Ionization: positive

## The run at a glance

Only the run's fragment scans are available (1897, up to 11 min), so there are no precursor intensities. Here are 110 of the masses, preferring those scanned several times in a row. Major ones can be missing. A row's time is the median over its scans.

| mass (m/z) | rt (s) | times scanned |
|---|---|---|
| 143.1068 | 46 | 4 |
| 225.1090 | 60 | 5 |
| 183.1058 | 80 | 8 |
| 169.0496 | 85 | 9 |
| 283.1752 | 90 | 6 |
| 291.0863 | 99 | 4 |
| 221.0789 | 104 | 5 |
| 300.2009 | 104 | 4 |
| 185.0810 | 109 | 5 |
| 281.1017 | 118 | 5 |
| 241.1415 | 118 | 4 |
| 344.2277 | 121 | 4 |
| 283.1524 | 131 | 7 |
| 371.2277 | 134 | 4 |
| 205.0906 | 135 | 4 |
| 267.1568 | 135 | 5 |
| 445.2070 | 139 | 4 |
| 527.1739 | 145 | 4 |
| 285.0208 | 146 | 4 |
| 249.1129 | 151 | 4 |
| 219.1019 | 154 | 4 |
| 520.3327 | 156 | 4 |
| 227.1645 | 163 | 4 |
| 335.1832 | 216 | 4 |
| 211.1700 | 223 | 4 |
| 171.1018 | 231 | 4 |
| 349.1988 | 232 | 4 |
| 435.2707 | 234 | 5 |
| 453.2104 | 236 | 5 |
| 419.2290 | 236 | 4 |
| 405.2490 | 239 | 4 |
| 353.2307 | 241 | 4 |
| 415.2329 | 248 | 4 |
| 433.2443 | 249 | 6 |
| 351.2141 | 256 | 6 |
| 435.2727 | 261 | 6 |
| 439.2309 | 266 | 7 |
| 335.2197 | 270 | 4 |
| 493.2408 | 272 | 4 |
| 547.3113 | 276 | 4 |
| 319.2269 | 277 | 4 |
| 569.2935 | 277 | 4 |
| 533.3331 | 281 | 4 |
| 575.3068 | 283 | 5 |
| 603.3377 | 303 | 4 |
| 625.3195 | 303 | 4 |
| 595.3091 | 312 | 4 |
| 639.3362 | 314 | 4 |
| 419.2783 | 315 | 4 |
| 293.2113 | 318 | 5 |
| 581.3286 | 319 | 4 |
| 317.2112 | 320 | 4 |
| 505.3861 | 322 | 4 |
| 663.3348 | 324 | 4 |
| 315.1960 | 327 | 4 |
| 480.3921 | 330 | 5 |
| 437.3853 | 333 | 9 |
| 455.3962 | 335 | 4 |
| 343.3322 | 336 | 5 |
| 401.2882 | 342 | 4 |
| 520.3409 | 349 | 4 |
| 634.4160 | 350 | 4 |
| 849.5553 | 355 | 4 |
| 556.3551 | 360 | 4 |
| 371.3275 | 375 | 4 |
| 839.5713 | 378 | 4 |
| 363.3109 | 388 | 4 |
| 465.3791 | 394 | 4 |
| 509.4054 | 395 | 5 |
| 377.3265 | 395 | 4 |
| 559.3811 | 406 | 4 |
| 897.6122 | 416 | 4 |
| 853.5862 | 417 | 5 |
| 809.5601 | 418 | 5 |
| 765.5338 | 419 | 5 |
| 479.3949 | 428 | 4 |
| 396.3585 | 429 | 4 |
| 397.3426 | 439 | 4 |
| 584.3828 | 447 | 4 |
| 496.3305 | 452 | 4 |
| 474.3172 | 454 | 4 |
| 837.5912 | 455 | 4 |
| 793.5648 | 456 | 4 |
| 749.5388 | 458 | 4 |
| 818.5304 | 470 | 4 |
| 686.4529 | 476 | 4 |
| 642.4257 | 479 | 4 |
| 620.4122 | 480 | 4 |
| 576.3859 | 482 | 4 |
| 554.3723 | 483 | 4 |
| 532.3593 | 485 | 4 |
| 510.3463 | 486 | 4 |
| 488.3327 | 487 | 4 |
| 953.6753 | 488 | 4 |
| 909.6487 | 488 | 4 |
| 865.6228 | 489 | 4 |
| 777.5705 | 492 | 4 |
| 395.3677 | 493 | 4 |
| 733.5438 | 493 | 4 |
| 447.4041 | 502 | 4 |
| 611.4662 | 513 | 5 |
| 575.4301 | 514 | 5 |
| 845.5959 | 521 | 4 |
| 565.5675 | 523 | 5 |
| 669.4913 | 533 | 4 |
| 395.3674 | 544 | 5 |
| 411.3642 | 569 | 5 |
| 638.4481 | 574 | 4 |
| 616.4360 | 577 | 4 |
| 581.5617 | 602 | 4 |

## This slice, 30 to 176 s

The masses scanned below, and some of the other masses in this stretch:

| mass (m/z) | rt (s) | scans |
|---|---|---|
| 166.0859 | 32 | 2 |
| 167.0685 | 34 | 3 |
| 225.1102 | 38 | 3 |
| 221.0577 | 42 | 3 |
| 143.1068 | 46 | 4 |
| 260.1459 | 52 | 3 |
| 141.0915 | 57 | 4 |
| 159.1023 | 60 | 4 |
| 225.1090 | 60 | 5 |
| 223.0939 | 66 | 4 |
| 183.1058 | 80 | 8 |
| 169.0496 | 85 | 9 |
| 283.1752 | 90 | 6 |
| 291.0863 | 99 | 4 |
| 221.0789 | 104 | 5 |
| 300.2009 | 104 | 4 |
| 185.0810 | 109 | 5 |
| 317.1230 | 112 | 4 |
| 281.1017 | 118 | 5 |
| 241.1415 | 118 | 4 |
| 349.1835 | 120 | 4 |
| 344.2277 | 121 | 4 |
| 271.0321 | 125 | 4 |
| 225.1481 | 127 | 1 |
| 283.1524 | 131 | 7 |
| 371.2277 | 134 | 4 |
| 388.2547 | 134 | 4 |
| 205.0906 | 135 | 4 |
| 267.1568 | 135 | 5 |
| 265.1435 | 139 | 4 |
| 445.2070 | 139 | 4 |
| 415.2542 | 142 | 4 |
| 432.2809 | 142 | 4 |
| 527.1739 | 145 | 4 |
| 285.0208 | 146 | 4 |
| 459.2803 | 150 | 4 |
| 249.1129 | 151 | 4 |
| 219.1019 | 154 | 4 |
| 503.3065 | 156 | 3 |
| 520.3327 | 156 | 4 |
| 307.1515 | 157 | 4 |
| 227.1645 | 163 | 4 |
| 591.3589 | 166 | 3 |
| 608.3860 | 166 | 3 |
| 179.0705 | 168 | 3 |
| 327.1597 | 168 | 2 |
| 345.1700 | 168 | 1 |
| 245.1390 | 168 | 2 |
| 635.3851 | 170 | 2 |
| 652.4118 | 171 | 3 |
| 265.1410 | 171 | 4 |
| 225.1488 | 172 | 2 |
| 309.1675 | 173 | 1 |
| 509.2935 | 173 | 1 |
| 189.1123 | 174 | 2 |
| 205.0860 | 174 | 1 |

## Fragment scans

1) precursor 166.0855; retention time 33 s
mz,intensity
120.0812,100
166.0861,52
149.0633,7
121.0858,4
[M+H]+ of Phenylalanine (C9H11NO2); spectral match. NC(Cc1ccccc1)C(=O)O.
Peaks:
  166.0861 precursor
  120.0812 C8H10N+ (loss of CH2O2)

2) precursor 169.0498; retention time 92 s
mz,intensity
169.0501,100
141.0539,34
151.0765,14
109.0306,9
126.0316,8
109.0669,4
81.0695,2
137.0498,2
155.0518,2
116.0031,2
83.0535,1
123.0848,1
Ion C8H9O4+, likely [M+H]+ of C8H8O4; structure open. Confidence 0.99.
Peaks:
  169.0501 precursor
  141.0539 C7H9O3+ (loss of CO)
  126.0316 C6H6O3+•
  81.0695 C6H9+ (loss of C2O4)
Structure candidates for C8H8O4 [M+H]+, most likely first:
  2,6-Dimethoxyquinone, COC1=CC(=O)C=C(OC)C1=O, p=0.35
  3-methoxy-5-methylcyclohex-5-ene-1,2,4-trione, COC1C(=O)C(=O)C=C(C)C1=O, p=0.06
  other, p=0.59

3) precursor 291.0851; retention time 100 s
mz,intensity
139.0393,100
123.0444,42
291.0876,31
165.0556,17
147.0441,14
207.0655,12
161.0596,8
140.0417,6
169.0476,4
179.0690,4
epicatechin, C15H14O6, [M+H]+, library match (level 2). SMILES Oc1cc(O)c2c(c1)OC(c1ccc(O)c(O)c1)C(O)C2 The spectrum does not separate it from 3`,4,4`,5,7-Pentahydroxyflavan (Oc1cc(O)c2c(c1)OC(c1ccc(O)c(O)c1)CC2O).
Peaks:
  291.0876 precursor
  207.0655 C11H11O4+ (loss of C4H4O2)
  179.0690 C10H11O3+
  161.0596 C10H9O2+
  147.0441 C9H7O2+
  139.0393 C7H7O3+
  123.0444 C7H7O2+

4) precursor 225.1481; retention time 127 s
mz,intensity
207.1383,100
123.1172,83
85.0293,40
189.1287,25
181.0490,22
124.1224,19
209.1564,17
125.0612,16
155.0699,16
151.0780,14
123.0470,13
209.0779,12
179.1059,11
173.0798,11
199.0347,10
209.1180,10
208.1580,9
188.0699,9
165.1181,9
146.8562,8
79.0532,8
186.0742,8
The ion is C13H21O3+. Confidence 0.98.
Peaks:
  207.1383 C13H19O2+ (loss of H2O)
  179.1059 C11H15O2+ (loss of C2H6O)
  155.0699 C8H11O3+ (loss of C5H10)
  123.1172 C9H15+
  79.0532 C6H7+
Structure candidates for C13H20O3 [M+H]+, most likely first:
  CC(=O)C=CC12OC1(C)CC(O)CC2(C)C, p=0.07
  CC1=CC(=O)C2(O1)C(C)(C)CCCC2(C)O (in silico), p=0.03
  other, p=0.90

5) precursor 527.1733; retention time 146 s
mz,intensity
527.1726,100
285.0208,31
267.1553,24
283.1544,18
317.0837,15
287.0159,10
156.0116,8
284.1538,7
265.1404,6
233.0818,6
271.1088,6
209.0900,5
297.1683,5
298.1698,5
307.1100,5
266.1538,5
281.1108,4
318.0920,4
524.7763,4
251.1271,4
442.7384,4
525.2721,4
The ion is C22H32NaO13+. Confidence 0.91.
Peaks:
  527.1726 precursor
  317.0837 C11H18NaO9+
  297.1683 C16H25O5+
  285.0208 C9H10NaO9+
  283.1544 C15H23O5+
  267.1553 C13H24NaO4+
  265.1404 C13H22NaO4+
  251.1271 C14H19O4+

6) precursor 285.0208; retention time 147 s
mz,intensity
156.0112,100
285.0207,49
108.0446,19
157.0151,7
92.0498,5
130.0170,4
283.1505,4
C10H9ClN4O2S, seen as [M+H]+; assigned to Sulfachloropyridazine, Nc1ccc(S(=O)(=O)Nc2ccc(Cl)nn2)cc1. Confidence 0.91. Class: Benzene and substituted derivatives.
Peaks:
  285.0207 precursor
  156.0112 C6H6NO2S+
  130.0170 C4H5ClN3+
  108.0446 C6H6NO+
  92.0498 C6H6N+
Structure candidates for C10H9ClN4O2S [M+H]+, most likely first:
  Sulfachloropyridazine, Nc1ccc(S(=O)(=O)Nc2ccc(Cl)nn2)cc1, p=0.91
  Sulfaclozine, Nc1ccc(S(=O)(=O)Nc2cncc(Cl)n2)cc1, p=0.04
  other, p=0.05

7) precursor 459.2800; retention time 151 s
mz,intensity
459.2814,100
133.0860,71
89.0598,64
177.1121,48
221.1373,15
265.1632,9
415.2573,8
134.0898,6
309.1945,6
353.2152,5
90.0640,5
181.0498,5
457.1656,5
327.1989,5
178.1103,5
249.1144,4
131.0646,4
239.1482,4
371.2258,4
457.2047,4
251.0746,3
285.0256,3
Level 3: C20H42O11 | [M+H]+ | decaethylene glycol or isomer | OCCOCCOCCOCCOCCOCCOCCOCCOCCOCCO.
Peaks:
  459.2814 precursor
  371.2258 C16H35O9+ (loss of C4H8O2)
  353.2152 C16H33O8+
  265.1632 C12H25O6+
  239.1482 C10H23O6+
  221.1373 C10H21O5+
  177.1121 C8H17O4+
  133.0860 C6H13O3+
  89.0598 C4H9O2+

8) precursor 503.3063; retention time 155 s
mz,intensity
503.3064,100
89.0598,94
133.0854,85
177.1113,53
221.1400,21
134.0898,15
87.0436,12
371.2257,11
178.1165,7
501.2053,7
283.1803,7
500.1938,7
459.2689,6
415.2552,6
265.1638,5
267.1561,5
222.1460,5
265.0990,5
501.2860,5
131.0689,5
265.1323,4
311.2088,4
C22H46O12, seen as [M+H]+; assigned to undecaethylene glycol, OCCOCCOCCOCCOCCOCCOCCOCCOCCOCCOCCO. Confidence 0.92. Class: Organooxygen compounds.
Peaks:
  503.3064 precursor
  371.2257 C16H35O9+
  265.1638 C12H25O6+
  177.1113 C8H17O4+
  133.0854 C6H13O3+
  89.0598 C4H9O2+
  87.0436 C4H7O2+
Structure candidates for C22H46O12 [M+H]+, most likely first:
  undecaethylene glycol, OCCOCCOCCOCCOCCOCCOCCOCCOCCOCCOCCO, p=0.92
  other, p=0.08

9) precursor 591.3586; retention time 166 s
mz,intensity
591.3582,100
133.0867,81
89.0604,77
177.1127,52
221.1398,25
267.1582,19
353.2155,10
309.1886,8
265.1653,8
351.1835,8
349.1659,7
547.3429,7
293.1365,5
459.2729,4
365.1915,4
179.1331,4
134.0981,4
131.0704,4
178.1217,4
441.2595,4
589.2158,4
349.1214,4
The ion is C26H55O14+. Confidence 0.96. Class: Organooxygen compounds. A better scan would help confirm this.
Peaks:
  591.3582 precursor
  353.2155 C16H33O8+
  293.1365 C16H21O5+
  267.1582 C15H23O4+
  265.1653 C12H25O6+
  177.1127 C8H17O4+
  131.0704 C6H11O3+
  89.0604 C4H9O2+

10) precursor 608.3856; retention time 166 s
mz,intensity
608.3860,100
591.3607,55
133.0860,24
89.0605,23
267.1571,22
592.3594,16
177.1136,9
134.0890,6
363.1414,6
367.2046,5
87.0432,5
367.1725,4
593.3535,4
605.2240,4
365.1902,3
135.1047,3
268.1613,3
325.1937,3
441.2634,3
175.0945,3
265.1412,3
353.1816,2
Best ion formula, uncertain: C26H58NO14+. A better scan would help confirm this.

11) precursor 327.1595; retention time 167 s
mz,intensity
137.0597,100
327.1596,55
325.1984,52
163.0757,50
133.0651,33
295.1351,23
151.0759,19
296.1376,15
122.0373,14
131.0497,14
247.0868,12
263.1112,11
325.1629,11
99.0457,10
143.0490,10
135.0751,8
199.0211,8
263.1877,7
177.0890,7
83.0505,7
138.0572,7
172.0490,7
The ion is C20H23O4+. A better scan would help confirm this. Confidence 0.98.
Peaks:
  327.1596 precursor
  163.0757 C10H11O2+
  151.0759 C9H11O2+
  143.0490 C10H7O+
  137.0597 C8H9O2+
  133.0651 C9H9O+
  131.0497 C9H7O+
Structure candidates for C20H26O6 [M+H-2H2O]+, most likely first:
  Secoisolariciresinol, COc1cc(CC(CO)C(CO)Cc2ccc(O)c(OC)c2)ccc1O, p=0.23
  other, p=0.77

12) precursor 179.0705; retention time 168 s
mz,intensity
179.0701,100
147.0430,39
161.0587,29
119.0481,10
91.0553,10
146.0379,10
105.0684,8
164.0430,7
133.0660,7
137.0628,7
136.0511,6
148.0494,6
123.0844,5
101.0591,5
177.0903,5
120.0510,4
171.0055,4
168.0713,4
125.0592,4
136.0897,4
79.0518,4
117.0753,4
Likely Coniferyl aldehyde, COc1cc(C=CC=O)ccc1O or a close isomer (C10H10O3, [M+H]+). Confidence 0.89. Class: Phenols.
Peaks:
  179.0701 precursor
  161.0587 C10H9O2+ (loss of H2O)
  147.0430 C9H7O2+ (loss of CH4O)
  136.0511 C8H8O2+•
  125.0592 C7H9O2+ (loss of C3H2O)
  119.0481 C8H7O+ (loss of C2H4O2)
Structure candidates for C10H10O3 [M+H]+, most likely first:
  Coniferyl aldehyde, COc1cc(C=CC=O)ccc1O, p=0.35
  3-(3-hydroxy-4-methoxyphenyl)prop-2-enal, COc1ccc(C=CC=O)cc1O, p=0.08
  3-(2-hydroxy-3-methoxyphenyl)prop-2-enal, COc1cccc(C=CC=O)c1O, p=0.04
  other, p=0.53

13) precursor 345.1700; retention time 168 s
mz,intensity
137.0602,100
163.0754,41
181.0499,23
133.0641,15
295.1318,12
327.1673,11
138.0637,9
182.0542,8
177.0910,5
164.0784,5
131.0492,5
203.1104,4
[M+H-H2O]+ of C20H26O6; best candidate, uncertain: Secoisolariciresinol, COc1cc(CC(CO)C(CO)Cc2ccc(O)c(OC)c2)ccc1O. Confidence 0.57. Class: Dibenzylbutane lignans.
Peaks:
  295.1318 C19H19O3+
  181.0499 C9H9O4+
  177.0910 C11H13O2+
  163.0754 C10H11O2+
  137.0602 C8H9O2+
  133.0641 C9H9O+
  131.0492 C9H7O+
Structure candidates, most likely first:
  Secoisolariciresinol, COc1cc(CC(CO)C(CO)Cc2ccc(O)c(OC)c2)ccc1O as [M+H-H2O]+, p=0.57
  3,4-Divanillyltetrahydrofuran, COc1cc(CC2COCC2Cc2ccc(O)c(OC)c2)ccc1O as [M+H]+, p=0.20
  other, p=0.23

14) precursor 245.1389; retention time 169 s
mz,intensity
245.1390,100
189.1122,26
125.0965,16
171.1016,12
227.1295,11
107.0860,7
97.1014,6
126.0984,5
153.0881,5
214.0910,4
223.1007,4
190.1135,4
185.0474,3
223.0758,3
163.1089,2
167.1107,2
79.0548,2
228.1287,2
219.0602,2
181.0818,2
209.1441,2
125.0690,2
The ion is C12H21O5+. A better scan would help confirm this. Confidence 0.90.
Peaks:
  245.1390 precursor
  189.1122 C9H17O4+ (loss of C3H4O)
  171.1016 C9H15O3+ (loss of C3H6O2)
  125.0965 C8H13O+
  107.0860 C8H11+
  97.1014 C7H13+
  79.0548 C6H7+

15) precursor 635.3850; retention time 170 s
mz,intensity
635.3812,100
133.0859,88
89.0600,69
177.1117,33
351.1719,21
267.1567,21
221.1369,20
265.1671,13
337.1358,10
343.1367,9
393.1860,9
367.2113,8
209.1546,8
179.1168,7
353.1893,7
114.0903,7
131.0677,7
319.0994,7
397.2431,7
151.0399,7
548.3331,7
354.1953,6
[M+H]+ of C28H58O15; best candidate, uncertain: HO-PEG14-OH, OCCOCCOCCOCCOCCOCCOCCOCCOCCOCCOCCOCCOCCOCCO. A better scan would help confirm this. Confidence 0.63.
Peaks:
  635.3812 precursor
  397.2431 C18H37O9+
  343.1367 C16H23O8+
  221.1369 C10H21O5+
  177.1117 C8H17O4+
  133.0859 C6H13O3+
  89.0600 C4H9O2+
Structure candidates for C28H58O15 [M+H]+, most likely first:
  HO-PEG14-OH, OCCOCCOCCOCCOCCOCCOCCOCCOCCOCCOCCOCCOCCOCCO, p=0.63
  other, p=0.37

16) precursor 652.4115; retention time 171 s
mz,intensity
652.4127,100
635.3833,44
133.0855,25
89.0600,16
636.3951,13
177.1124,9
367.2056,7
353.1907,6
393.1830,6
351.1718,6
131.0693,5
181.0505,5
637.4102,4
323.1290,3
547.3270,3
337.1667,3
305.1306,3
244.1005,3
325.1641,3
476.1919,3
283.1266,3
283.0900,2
Appears at about the same time as scan 15, and the two masses fit one molecule, C28H58O15, as [M+H]+ there and [M+NH4]+ here. Likely HO-PEG14-OH, OCCOCCOCCOCCOCCOCCOCCOCCOCCOCCOCCOCCOCCOCCO (C28H58O15, [M+NH4]+). Confidence 0.72.
Peaks:
  652.4127 precursor
  635.3833 C28H59O15+ (loss of NH3)
  353.1907 C26H25O+
  325.1641 C17H25O6+
  177.1124 C8H17O4+
  133.0855 C6H13O3+
  131.0693 C6H11O3+
  89.0600 C4H9O2+
Structure candidates for C28H58O15 [M+NH4]+, most likely first:
  HO-PEG14-OH, OCCOCCOCCOCCOCCOCCOCCOCCOCCOCCOCCOCCOCCOCCO, p=0.72
  other, p=0.28

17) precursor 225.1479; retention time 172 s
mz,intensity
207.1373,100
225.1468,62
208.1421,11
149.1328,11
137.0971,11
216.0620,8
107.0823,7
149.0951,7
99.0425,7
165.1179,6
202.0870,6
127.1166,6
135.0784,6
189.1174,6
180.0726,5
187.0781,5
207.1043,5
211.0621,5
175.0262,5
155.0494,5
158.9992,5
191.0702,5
Best ion formula, uncertain: C13H21O3+. Confidence 0.83.
Peaks:
  225.1468 precursor
  207.1373 C13H19O2+ (loss of H2O)
  149.1328 C11H17+ (loss of C2H4O3)
  149.0951 C10H13O+ (loss of C3H8O2)

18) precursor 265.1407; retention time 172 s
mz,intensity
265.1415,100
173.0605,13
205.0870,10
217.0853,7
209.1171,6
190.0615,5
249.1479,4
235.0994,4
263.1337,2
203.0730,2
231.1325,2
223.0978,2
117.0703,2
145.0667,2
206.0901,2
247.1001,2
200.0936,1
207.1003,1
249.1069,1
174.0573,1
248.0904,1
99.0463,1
Best ion formula, uncertain: C13H22NaO4+. A better scan would help confirm this.

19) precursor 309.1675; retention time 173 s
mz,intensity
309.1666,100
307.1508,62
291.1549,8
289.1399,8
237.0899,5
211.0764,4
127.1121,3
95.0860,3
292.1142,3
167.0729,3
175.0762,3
Best ion formula, uncertain: C15H26NaO5+.

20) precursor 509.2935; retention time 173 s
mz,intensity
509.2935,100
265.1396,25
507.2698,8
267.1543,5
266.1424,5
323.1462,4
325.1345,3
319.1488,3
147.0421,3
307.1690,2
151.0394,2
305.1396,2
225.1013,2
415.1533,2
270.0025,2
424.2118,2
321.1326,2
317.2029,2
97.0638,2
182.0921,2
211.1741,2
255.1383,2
The ion is C22H46NaO11+. This ion alone may not settle the call.

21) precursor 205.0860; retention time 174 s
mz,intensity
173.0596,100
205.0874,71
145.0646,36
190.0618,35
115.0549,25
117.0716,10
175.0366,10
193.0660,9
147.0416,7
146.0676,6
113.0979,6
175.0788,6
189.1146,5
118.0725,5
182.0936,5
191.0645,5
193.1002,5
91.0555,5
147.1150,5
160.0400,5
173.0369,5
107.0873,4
Mass differences fit CH4O to 173.0596, C2H4O2 to 145.0646. Tentative formulas, best first: C12H13O3+ 0.77. Under C12H13O3+: fragment formulas: 173.0596 C11H9O2+, 145.0646 C10H9O+, 115.0549 C9H7+. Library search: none.

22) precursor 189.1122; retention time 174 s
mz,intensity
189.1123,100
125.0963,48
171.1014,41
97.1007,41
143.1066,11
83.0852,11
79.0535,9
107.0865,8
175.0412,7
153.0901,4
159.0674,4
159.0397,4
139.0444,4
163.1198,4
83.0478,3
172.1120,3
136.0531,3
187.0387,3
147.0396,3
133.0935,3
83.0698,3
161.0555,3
[M+H]+ of C9H16O4; best candidate, uncertain: Azelaic acid, O=C(O)CCCCCCCC(=O)O. Confidence 0.68.
Peaks:
  189.1123 precursor
  171.1014 C9H15O3+ (loss of H2O)
  153.0901 C9H13O2+ (loss of 2 H2O)
  143.1066 C8H15O2+ (loss of CH2O2)
  125.0963 C8H13O+ (loss of CH2O2 + H2O)
  97.1007 C7H13+ (loss of C2H4O4)
  83.0852 C6H11+
  79.0535 C6H7+
Structure candidates for C9H16O4 [M+H]+, most likely first:
  Azelaic acid, O=C(O)CCCCCCCC(=O)O, p=0.68
  other, p=0.32

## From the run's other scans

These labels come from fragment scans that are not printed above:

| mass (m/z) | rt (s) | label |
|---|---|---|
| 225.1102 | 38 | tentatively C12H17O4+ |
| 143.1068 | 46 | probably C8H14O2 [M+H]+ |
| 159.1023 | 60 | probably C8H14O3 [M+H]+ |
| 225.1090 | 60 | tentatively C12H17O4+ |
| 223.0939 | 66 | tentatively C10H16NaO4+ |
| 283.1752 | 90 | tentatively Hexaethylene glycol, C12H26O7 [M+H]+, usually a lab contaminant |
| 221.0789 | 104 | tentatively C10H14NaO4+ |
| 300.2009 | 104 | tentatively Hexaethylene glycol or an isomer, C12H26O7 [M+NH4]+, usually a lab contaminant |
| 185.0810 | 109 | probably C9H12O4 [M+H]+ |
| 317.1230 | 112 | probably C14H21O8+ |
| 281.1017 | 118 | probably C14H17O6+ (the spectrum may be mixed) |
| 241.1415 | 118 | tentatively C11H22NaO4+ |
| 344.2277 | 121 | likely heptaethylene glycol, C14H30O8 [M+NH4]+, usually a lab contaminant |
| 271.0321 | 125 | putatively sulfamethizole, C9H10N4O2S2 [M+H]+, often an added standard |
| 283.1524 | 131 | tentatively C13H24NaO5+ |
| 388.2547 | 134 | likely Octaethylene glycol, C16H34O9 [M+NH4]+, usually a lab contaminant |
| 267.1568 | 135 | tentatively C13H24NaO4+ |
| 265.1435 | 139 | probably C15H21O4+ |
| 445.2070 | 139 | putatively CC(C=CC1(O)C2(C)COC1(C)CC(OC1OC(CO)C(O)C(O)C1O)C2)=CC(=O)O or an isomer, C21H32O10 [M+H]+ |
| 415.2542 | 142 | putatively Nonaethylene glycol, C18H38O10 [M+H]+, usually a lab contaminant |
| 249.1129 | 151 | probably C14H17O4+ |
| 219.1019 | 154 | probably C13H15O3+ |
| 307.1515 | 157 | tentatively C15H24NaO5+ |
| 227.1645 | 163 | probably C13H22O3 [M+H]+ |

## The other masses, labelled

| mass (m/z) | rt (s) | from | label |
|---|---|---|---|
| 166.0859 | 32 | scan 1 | putatively Phenylalanine, C9H11NO2 [M+H]+ |
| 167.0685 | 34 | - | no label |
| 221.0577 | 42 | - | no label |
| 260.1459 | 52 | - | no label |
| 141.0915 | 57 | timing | probably [M+H-H2O]+ of the molecule that gives 159.1023 (C8H14O3) |
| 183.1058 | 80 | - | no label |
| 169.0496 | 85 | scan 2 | probably C8H8O4 [M+H]+ |
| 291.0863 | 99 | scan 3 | putatively epicatechin or an isomer, C15H14O6 [M+H]+ |
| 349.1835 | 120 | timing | probably [M+Na]+ of the molecule that gives 344.2277 (likely heptaethylene glycol), usually a lab contaminant |
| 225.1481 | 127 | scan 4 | C13H21O3+ |
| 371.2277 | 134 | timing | probably [M+H]+ of the molecule that gives 388.2547 (likely Octaethylene glycol), usually a lab contaminant |
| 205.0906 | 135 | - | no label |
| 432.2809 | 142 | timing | probably [M+NH4]+ of the molecule that gives 415.2542 (putatively Nonaethylene glycol), usually a lab contaminant |
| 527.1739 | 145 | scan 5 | C22H32NaO13+ |
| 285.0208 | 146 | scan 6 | Sulfachloropyridazine, C10H9ClN4O2S [M+H]+, often an added standard |
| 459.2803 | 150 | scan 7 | tentatively decaethylene glycol or an isomer, C20H42O11 [M+H]+, usually a lab contaminant |
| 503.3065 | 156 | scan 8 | undecaethylene glycol, C22H46O12 [M+H]+, usually a lab contaminant |
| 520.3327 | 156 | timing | probably [M+NH4]+ of the molecule that gives 503.3065 (undecaethylene glycol), usually a lab contaminant |
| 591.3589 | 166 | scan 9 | probably C26H55O14+, in a PEG-type series, so probably a contaminant |
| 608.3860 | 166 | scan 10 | tentatively C26H58NO14+, in a PEG-type series, so probably a contaminant |
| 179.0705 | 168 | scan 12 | likely Coniferyl aldehyde or an isomer, C10H10O3 [M+H]+ |
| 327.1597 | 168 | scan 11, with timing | probably [M+H-2H2O]+ of the molecule that gives 345.1700 (tentatively Secoisolariciresinol) |
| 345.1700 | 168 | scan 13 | tentatively Secoisolariciresinol, C20H26O6 [M+H-H2O]+ |
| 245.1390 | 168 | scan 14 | probably C12H21O5+ |
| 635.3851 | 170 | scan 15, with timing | probably [M+H]+ of the molecule that gives 652.4118 (likely HO-PEG14-OH), usually a lab contaminant |
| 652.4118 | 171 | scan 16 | likely HO-PEG14-OH, C28H58O15 [M+NH4]+, usually a lab contaminant |
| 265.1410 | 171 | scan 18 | tentatively C13H22NaO4+ |
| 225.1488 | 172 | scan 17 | tentatively C13H21O3+ |
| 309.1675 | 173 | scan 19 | tentatively C15H26NaO5+ |
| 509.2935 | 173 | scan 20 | probably C22H46NaO11+ |
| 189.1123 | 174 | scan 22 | tentatively Azelaic acid, C9H16O4 [M+H]+ |
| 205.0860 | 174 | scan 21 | no label |

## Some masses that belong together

- At 60 s, 2 masses probably come from one molecule, C8H14O3: 159.1023 [M+H]+ and 141.0915 [M+H-H2O]+.
- At 121 s, 2 masses probably come from one molecule, likely heptaethylene glycol (C14H30O8), usually a lab contaminant: 344.2277 [M+NH4]+ and 349.1835 [M+Na]+.
- At 134 s, 2 masses probably come from one molecule, likely Octaethylene glycol (C16H34O9), usually a lab contaminant: 388.2547 [M+NH4]+ and 371.2277 [M+H]+.
- At 142 s, 2 masses probably come from one molecule, putatively Nonaethylene glycol (C18H38O10), usually a lab contaminant: 415.2542 [M+H]+ and 432.2809 [M+NH4]+.
- At 156 s, 2 masses probably come from one molecule, undecaethylene glycol (C22H46O12), usually a lab contaminant: 503.3065 [M+H]+ and 520.3327 [M+NH4]+.
- At 168 s, 2 masses probably come from one molecule, tentatively Secoisolariciresinol (C20H26O6): 345.1700 [M+H-H2O]+ and 327.1597 [M+H-2H2O]+.
- At 171 s, 2 masses probably come from one molecule, likely HO-PEG14-OH (C28H58O15), usually a lab contaminant: 652.4118 [M+NH4]+ and 635.3851 [M+H]+.